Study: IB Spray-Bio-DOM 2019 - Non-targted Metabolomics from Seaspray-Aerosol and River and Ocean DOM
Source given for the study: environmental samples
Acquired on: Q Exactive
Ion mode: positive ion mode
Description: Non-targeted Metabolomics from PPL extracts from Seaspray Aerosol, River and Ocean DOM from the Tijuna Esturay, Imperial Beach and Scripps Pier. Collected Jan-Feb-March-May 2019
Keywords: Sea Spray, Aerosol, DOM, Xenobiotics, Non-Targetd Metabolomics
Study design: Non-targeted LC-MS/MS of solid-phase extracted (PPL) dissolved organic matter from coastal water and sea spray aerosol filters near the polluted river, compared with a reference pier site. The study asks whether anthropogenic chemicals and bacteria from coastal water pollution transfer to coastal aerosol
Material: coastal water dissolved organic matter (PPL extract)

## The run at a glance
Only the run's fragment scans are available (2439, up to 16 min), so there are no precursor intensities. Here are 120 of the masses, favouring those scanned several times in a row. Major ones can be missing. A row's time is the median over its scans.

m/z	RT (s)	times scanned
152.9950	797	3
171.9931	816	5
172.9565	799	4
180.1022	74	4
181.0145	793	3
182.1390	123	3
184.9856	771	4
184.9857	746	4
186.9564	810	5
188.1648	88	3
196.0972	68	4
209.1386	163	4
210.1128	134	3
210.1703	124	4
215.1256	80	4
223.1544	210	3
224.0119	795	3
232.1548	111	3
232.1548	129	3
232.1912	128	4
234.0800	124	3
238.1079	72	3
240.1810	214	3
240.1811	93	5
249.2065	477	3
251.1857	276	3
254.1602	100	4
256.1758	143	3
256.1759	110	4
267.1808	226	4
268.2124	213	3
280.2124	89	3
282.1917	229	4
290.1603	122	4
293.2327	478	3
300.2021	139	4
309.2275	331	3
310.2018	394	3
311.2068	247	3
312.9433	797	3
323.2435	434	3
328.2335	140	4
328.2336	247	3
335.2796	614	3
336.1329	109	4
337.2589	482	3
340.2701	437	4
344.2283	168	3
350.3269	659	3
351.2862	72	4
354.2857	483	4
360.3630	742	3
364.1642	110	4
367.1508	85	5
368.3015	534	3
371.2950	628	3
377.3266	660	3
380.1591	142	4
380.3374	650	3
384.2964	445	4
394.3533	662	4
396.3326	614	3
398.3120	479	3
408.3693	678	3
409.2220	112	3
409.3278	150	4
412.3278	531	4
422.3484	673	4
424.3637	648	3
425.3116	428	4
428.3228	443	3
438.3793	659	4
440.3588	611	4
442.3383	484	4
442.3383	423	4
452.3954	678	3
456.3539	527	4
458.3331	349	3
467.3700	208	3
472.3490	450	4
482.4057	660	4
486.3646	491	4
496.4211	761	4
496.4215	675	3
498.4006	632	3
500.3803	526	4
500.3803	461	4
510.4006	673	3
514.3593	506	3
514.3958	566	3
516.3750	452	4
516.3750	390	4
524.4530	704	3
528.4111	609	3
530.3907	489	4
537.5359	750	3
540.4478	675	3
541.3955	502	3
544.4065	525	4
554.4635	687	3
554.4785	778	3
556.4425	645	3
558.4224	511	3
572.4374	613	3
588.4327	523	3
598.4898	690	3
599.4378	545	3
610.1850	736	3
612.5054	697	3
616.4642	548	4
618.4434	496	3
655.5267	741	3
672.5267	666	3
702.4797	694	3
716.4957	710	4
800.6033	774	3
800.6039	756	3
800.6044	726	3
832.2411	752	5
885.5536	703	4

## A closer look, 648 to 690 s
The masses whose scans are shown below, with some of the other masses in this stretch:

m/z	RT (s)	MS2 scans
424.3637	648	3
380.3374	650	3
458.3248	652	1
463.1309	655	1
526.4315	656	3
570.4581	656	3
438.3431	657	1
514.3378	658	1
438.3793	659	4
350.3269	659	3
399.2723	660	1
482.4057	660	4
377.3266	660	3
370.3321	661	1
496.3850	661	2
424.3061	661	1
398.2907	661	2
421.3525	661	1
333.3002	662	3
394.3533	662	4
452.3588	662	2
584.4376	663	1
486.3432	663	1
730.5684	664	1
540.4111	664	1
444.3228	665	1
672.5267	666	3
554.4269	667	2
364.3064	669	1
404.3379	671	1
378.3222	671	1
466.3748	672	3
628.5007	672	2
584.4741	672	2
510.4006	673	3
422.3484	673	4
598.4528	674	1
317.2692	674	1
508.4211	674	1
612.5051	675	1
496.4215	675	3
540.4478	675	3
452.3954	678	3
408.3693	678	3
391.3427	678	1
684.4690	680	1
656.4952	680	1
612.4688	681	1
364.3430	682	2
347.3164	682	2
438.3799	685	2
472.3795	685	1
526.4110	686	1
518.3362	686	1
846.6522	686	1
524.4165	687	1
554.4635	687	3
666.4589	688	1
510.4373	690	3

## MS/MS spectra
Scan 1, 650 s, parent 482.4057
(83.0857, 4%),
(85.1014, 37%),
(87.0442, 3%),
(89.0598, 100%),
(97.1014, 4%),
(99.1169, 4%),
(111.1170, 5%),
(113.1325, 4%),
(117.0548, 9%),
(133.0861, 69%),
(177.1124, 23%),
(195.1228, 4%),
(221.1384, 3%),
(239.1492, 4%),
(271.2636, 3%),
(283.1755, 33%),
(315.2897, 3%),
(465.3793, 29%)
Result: Likely formula C25H52O7 ([M+NH4]+, ion C25H56NO7+). Class: Organooxygen compounds.

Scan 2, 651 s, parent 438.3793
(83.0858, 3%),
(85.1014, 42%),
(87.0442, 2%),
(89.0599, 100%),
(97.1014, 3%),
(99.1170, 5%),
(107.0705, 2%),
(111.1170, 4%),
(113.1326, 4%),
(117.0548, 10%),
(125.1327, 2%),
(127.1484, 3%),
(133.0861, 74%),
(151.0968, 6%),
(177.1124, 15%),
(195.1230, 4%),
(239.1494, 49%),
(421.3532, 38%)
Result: Likely formula C23H48O6 ([M+NH4]+, ion C23H52NO6+). Class: Organooxygen compounds.

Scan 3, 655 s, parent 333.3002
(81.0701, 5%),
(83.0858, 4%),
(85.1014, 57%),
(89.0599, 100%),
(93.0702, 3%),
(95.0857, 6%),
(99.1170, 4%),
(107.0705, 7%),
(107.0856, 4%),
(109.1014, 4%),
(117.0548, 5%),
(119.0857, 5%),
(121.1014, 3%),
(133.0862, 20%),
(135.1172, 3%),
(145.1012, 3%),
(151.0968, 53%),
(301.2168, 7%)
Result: Composition C19H41O4+; not identified further. Class: Organooxygen compounds.

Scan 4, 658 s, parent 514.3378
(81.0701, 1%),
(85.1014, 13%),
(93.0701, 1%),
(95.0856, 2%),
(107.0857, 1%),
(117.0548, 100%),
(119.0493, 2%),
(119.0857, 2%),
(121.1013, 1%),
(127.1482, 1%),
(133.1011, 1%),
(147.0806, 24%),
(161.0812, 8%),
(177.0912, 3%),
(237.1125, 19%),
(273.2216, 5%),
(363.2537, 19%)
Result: Likely formula C27H44O8 ([M+NH4]+, ion C27H48NO8+).

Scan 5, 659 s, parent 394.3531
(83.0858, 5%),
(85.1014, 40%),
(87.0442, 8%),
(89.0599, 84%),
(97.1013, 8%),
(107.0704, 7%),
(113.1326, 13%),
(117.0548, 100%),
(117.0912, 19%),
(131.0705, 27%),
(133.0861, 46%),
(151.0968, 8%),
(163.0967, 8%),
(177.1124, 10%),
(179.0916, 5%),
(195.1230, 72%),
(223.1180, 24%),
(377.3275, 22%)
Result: Likely formula C21H44O5 ([M+NH4]+, ion C21H48NO5+). Class: Organooxygen compounds.
Structure candidates for C21H44O5 [M+NH4]+, most likely first:
2-[2-[2-(2-tridecoxyethoxy)ethoxy]ethoxy]ethanol, CCCCCCCCCCCCCOCCOCCOCCOCCO (39%)
2-[2-[2-[2-(11-methyldodecoxy)ethoxy]ethoxy]ethoxy]ethanol, CC(C)CCCCCCCCCCOCCOCCOCCOCCO (11%)
CCCCCCCCCC(C)CCOCCOCCOCCOCCO (in silico) (3%)
none of these (47%)

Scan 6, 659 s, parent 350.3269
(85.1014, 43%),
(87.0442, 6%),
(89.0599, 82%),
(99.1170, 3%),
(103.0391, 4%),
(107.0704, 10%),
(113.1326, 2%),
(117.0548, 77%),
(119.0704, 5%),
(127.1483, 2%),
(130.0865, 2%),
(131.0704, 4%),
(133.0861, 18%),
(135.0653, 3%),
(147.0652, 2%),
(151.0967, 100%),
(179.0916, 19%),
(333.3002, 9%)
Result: Likely formula C19H40O4 ([M+NH4]+, ion C19H44NO4+). Class: Organooxygen compounds.
Structure candidates for C19H40O4 [M+NH4]+, most likely first:
2-[2-(2-tridecoxyethoxy)ethoxy]ethanol, CCCCCCCCCCCCCOCCOCCOCCO (48%)
none of these (52%)

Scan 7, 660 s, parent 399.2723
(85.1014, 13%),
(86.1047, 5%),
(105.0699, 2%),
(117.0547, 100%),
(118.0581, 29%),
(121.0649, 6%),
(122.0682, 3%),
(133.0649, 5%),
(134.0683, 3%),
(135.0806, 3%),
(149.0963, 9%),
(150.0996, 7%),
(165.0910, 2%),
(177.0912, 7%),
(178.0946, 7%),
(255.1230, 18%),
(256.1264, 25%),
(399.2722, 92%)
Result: Likely formula C20H40O6 ([M+Na]+, ion C20H40NaO6+). Class: Carboxylic acids and derivatives. Another ion of the same compound would help confirm this.

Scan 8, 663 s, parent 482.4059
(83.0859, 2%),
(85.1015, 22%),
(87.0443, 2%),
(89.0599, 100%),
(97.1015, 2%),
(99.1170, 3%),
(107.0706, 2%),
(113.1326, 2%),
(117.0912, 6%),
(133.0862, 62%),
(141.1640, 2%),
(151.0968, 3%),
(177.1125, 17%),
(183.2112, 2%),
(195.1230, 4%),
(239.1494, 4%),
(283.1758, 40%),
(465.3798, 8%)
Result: Likely formula C25H52O7 ([M+NH4]+, ion C25H56NO7+). Class: Organooxygen compounds.

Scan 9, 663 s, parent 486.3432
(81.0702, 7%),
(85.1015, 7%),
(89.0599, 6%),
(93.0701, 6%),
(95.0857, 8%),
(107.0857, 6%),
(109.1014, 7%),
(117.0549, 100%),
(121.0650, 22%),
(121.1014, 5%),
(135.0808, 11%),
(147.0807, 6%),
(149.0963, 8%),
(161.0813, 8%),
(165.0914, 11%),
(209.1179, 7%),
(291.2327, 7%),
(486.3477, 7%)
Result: Composition C26H48NO7+; not identified further.

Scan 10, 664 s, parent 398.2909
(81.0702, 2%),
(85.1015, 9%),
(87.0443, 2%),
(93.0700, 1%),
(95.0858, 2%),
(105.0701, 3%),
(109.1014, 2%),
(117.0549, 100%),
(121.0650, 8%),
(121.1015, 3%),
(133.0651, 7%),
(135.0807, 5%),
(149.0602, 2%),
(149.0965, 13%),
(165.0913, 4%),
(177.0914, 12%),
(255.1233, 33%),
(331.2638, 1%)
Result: Composition C22H40NO5+; not identified further.

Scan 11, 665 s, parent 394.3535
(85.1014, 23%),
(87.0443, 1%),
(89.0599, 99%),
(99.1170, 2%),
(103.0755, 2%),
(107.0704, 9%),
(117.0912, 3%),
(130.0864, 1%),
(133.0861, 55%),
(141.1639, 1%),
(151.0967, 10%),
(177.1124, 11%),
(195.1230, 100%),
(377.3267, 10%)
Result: Likely formula C21H44O5 ([M+NH4]+, ion C21H48NO5+). Class: Organooxygen compounds.
Structure candidates for C21H44O5 [M+NH4]+, most likely first:
2-[2-[2-(2-tridecoxyethoxy)ethoxy]ethoxy]ethanol, CCCCCCCCCCCCCOCCOCCOCCOCCO (13%)
2-[2-[2-(2-tridecan-7-yloxyethoxy)ethoxy]ethoxy]ethanol, CCCCCCC(CCCCCC)OCCOCCOCCOCCO (6%)
CCCCCCCCCCCC(C)OCCOCCOCCOCCO (in silico) (4%)
none of these (77%)

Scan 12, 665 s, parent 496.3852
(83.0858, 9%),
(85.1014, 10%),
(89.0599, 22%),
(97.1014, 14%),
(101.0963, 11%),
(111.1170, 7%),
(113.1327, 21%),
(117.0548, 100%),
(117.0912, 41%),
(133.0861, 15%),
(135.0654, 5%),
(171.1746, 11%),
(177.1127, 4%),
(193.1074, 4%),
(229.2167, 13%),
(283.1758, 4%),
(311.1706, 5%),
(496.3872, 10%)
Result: Likely formula C25H50O8 ([M+NH4]+, ion C25H54NO8+).

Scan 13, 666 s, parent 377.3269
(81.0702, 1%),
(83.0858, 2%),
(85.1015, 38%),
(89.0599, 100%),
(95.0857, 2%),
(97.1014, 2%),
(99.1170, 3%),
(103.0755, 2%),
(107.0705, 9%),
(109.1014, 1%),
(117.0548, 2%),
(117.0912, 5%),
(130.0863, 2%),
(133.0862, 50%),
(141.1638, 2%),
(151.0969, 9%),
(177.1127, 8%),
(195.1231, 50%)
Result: Comes out with scan 5, and together they fit one molecule, C21H44O5, as [M+NH4]+ there and [M+H]+ here. So this ion is probably C21H45O5+.
Structure candidates for C21H44O5 [M+H]+, most likely first:
2-[2-[2-(2-tridecoxyethoxy)ethoxy]ethoxy]ethanol, CCCCCCCCCCCCCOCCOCCOCCOCCO (43%)
2-[2-[2-[2-(11-methyldodecoxy)ethoxy]ethoxy]ethoxy]ethanol, CC(C)CCCCCCCCCCOCCOCCOCCOCCO (5%)
none of these (52%)

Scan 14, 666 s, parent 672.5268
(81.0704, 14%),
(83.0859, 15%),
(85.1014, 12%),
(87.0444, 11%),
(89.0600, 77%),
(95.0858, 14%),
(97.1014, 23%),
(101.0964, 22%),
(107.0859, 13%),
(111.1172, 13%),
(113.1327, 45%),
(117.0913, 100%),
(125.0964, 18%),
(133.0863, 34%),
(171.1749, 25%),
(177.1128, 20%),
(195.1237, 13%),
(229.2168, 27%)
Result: Likely formula C34H70O11 ([M+NH4]+, ion C34H74NO11+). Class: Organooxygen compounds.
Structure candidates for C34H70O11 [M+NH4]+, most likely first:
CCCCCCCCOCC(C)OCC(C)OCC(C)OCC(C)OCC(C)OCC(C)OCCOCCOCCOCCO (in silico) (19%)
none of these (81%)

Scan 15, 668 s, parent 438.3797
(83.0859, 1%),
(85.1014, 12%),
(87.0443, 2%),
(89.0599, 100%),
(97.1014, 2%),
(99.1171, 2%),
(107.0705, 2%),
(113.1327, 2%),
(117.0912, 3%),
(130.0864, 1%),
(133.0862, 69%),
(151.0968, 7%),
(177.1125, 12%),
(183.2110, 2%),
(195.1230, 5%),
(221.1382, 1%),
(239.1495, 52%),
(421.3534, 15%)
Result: Likely formula C23H48O6 ([M+NH4]+, ion C23H52NO6+). Class: Organooxygen compounds.

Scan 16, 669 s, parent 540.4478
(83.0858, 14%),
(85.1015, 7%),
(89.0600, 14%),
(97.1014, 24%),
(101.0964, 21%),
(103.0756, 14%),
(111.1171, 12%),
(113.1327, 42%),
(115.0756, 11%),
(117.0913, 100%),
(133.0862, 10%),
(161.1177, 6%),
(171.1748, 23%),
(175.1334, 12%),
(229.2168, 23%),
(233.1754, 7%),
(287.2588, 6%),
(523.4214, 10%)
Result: Likely formula C28H58O8 ([M+NH4]+, ion C28H62NO8+). Class: Organooxygen compounds.

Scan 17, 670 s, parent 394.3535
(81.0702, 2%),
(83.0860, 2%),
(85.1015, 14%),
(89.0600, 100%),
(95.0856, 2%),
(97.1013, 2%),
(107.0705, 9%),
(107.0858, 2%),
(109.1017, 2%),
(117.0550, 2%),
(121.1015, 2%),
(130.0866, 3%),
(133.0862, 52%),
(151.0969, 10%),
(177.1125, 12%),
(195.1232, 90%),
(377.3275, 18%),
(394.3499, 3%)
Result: Likely formula C21H44O5 ([M+NH4]+, ion C21H48NO5+). Class: Organooxygen compounds.
Structure candidates for C21H44O5 [M+NH4]+, most likely first:
2-[2-[2-(2-tridecoxyethoxy)ethoxy]ethoxy]ethanol, CCCCCCCCCCCCCOCCOCCOCCOCCO (13%)
2-[2-[2-(2-tridecan-7-yloxyethoxy)ethoxy]ethoxy]ethanol, CCCCCCC(CCCCCC)OCCOCCOCCOCCO (6%)
CCCCCCCCCCCC(C)OCCOCCOCCOCCO (in silico) (4%)
none of these (77%)

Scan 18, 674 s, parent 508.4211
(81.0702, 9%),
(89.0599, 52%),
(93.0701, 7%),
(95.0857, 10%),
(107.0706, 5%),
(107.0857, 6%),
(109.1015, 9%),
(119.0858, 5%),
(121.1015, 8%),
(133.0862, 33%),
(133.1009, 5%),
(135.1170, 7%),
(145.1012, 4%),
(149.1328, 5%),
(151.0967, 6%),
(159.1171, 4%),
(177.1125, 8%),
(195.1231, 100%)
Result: Ion formula probably C27H58NO7+. Another ion of the same compound would help confirm this.

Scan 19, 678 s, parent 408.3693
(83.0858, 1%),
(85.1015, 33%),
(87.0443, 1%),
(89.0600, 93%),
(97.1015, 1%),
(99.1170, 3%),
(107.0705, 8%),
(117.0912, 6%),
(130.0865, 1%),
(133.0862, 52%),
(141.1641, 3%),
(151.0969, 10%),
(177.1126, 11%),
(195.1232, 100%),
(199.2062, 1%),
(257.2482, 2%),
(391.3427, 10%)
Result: Likely formula C22H46O5 ([M+NH4]+, ion C22H50NO5+). Class: Organooxygen compounds.
Structure candidates for C22H46O5 [M+NH4]+, most likely first:
2-[2-[2-(2-tetradecoxyethoxy)ethoxy]ethoxy]ethanol, CCCCCCCCCCCCCCOCCOCCOCCOCCO (55%)
none of these (45%)

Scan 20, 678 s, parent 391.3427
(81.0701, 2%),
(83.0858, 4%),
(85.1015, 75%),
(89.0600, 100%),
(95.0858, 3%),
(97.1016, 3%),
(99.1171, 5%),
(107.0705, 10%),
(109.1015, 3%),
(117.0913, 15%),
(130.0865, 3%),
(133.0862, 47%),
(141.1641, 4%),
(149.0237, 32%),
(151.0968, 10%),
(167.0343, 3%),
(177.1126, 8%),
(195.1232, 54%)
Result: Comes out with scan 19, and the two masses fit one molecule, C22H46O5, as [M+NH4]+ there and [M+H]+ here. Tentatively 2-[2-[2-(2-tetradecoxyethoxy)ethoxy]ethoxy]ethanol, CCCCCCCCCCCCCCOCCOCCOCCOCCO or a related isomer (C22H46O5, [M+H]+). Class: Organooxygen compounds.

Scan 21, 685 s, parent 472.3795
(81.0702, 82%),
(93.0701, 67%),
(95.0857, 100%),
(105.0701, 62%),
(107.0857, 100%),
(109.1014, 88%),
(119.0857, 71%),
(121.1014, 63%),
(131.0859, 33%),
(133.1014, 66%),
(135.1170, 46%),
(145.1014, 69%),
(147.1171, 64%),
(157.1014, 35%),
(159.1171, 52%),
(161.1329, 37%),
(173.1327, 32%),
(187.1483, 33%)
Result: Composition C30H50NO3+; not identified further.

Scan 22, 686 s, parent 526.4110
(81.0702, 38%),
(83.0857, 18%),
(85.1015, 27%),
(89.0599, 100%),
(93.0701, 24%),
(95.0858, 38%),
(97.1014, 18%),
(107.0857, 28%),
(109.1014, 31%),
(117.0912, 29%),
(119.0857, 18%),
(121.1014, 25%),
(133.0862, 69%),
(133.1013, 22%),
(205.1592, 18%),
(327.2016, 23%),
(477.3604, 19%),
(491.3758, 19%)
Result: Likely formula C30H52O6 ([M+NH4]+, ion C30H56NO6+).

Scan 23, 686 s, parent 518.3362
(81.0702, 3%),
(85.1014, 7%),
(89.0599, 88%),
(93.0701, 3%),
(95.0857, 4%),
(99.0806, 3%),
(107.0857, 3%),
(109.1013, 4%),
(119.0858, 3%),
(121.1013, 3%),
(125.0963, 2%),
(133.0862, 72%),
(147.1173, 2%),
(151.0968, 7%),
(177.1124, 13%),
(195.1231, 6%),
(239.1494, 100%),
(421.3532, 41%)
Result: Tentatively CCCCCCCCCCCCCOCCOCCOCCOCCOCCOS(=O)(=O)O or a related isomer (C23H48O9S, [M+NH4]+). Class: Organic sulfuric acids and derivatives.

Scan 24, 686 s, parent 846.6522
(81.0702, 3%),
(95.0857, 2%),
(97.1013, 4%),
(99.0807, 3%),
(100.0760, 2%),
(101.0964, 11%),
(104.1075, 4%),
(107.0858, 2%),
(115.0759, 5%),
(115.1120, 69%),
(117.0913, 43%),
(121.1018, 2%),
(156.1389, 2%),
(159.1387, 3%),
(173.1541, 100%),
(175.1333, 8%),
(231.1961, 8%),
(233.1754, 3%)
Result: Likely formula C43H88O14 ([M+NH4]+, ion C43H92NO14+). Class: Organooxygen compounds.
Structure candidates for C43H88O14 [M+NH4]+, most likely first:
CCCCOCC(C)OCC(C)OCC(C)OCC(C)OCC(C)OCC(C)OCC(C)OCC(C)OCC(C)OCC(C)OCC(C)OCC(C)OCC(C)O (in silico) (17%)
CCCCOC(C)COC(C)COC(C)COC(C)COC(C)COC(C)COC(C)COC(C)COC(C)COC(C)COC(C)COC(C)COC(C)CO (9%)
none of these (74%)

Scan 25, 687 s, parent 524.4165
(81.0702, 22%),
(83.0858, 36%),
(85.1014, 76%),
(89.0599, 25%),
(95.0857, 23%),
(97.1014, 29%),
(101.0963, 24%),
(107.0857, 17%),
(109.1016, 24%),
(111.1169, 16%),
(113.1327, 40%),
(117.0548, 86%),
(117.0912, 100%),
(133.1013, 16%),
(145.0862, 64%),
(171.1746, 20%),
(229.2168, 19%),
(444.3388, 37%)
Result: Likely formula C27H54O8 ([M+NH4]+, ion C27H58NO8+).

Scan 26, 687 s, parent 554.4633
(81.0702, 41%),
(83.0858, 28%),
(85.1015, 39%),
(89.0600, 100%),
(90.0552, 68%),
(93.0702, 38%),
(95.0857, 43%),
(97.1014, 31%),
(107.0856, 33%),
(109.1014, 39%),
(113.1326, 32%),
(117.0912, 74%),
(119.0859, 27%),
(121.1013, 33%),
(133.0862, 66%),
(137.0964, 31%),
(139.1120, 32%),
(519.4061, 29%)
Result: Composition C29H64NO8+; not identified further. Class: Organooxygen compounds. A better scan would help confirm this.

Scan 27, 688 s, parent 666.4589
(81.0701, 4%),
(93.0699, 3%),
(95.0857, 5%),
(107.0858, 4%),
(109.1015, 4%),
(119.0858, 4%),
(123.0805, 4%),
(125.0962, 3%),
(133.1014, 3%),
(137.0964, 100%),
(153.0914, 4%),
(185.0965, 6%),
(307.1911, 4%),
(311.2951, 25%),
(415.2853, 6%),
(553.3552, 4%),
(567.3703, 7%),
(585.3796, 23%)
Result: Likely formula C37H60O9 ([M+NH4]+, ion C37H64NO9+).

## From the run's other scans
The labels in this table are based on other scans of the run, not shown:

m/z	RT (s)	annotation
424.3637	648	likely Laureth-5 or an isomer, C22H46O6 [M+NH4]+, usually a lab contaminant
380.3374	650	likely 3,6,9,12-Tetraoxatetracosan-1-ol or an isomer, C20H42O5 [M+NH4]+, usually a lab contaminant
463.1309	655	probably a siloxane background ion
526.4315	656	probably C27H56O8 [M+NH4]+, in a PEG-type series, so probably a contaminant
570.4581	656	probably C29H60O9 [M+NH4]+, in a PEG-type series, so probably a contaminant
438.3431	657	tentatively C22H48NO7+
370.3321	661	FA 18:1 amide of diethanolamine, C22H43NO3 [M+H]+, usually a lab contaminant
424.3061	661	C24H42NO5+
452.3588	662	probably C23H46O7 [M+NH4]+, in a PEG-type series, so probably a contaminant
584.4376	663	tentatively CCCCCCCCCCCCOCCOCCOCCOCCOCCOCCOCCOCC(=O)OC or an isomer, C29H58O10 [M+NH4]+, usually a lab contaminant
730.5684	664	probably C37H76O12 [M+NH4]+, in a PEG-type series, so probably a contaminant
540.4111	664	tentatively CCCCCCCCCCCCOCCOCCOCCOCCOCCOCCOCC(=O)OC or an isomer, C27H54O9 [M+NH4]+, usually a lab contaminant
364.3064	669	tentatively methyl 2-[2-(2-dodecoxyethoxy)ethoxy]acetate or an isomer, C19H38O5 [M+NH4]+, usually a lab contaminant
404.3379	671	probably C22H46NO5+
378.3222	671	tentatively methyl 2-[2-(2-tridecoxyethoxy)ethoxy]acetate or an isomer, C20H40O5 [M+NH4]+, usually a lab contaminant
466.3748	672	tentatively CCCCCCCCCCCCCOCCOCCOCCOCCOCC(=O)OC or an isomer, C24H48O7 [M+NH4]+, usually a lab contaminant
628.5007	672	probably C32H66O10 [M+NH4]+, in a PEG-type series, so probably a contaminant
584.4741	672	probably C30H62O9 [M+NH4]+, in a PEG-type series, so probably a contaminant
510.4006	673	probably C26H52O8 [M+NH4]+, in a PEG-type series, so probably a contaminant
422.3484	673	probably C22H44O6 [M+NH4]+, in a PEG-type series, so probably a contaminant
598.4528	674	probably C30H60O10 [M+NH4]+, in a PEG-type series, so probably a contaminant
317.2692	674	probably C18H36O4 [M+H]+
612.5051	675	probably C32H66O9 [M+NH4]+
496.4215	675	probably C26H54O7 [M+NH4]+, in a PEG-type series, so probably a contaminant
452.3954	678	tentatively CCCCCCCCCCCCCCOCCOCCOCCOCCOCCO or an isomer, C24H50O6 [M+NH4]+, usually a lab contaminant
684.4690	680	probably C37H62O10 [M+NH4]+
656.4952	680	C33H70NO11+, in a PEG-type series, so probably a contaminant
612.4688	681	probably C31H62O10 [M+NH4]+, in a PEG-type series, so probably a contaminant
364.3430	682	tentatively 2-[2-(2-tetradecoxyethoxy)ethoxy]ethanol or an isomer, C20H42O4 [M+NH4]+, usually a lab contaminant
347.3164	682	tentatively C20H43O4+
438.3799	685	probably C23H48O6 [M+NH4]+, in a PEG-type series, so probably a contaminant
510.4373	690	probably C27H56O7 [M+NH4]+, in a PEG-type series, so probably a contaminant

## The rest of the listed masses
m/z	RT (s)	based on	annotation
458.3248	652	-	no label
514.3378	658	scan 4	probably C27H44O8 [M+NH4]+
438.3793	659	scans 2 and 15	probably C23H48O6 [M+NH4]+, in a PEG-type series, so probably a contaminant
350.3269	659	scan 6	probably C19H40O4 [M+NH4]+, in a PEG-type series, so probably a contaminant
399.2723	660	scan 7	probably C20H40O6 [M+Na]+
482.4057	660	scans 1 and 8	probably C25H52O7 [M+NH4]+, in a PEG-type series, so probably a contaminant
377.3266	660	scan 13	probably C21H44O5 [M+H]+
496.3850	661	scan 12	probably C25H50O8 [M+NH4]+, in a PEG-type series, so probably a contaminant
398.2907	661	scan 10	C22H40NO5+, in a PEG-type series, so probably a contaminant
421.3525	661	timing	probably [M+H]+ of the molecule that gives 438.3793 (C23H48O6), in a PEG-type series, so probably a contaminant
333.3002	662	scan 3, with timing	probably [M+H]+ of the molecule that gives 350.3269 (C19H40O4), in a PEG-type series, so probably a contaminant
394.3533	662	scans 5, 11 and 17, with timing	probably [M+NH4]+ of the molecule that gives 377.3266 (C21H44O5)
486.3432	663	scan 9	C26H48NO7+, in a PEG-type series, so probably a contaminant
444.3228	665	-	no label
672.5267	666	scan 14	probably C34H70O11 [M+NH4]+, in a PEG-type series, so probably a contaminant
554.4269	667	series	likely an ethoxylated polymer, in a series 44.026 Da apart in neutral mass
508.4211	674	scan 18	tentatively C27H58NO7+
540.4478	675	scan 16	probably C28H58O8 [M+NH4]+, in a PEG-type series, so probably a contaminant
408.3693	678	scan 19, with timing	probably [M+NH4]+ of the molecule that gives 391.3427 (C22H46O5), usually a lab contaminant
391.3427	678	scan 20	tentatively 2-[2-[2-(2-tetradecoxyethoxy)ethoxy]ethoxy]ethanol or an isomer, C22H46O5 [M+H]+, usually a lab contaminant
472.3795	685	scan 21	C30H50NO3+
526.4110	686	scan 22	probably C30H52O6 [M+NH4]+
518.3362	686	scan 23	tentatively CCCCCCCCCCCCCOCCOCCOCCOCCOCCOS(=O)(=O)O or an isomer, C23H48O9S [M+NH4]+, usually a lab contaminant
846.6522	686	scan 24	probably C43H88O14 [M+NH4]+
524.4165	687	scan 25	probably C27H54O8 [M+NH4]+, in a PEG-type series, so probably a contaminant
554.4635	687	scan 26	probably C29H64NO8+, in a PEG-type series, so probably a contaminant
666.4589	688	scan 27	probably C37H60O9 [M+NH4]+

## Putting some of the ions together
- At 659 s, 2 masses probably come from one molecule, C23H48O6, in a PEG-type series, so probably a contaminant: 438.3793 [M+NH4]+ and 421.3525 [M+H]+.
- At 659 s, 2 masses probably come from one molecule, C19H40O4, in a PEG-type series, so probably a contaminant: 350.3269 [M+NH4]+ and 333.3002 [M+H]+.
- At 660 s, 2 masses probably come from one molecule, C21H44O5: 377.3266 [M+H]+ and 394.3533 [M+NH4]+.
- At 678 s, 2 masses probably come from one molecule, tentatively 2-[2-[2-(2-tetradecoxyethoxy)ethoxy]ethoxy]ethanol or an isomer (C22H46O5), usually a lab contaminant: 391.3427 [M+H]+ and 408.3693 [M+NH4]+.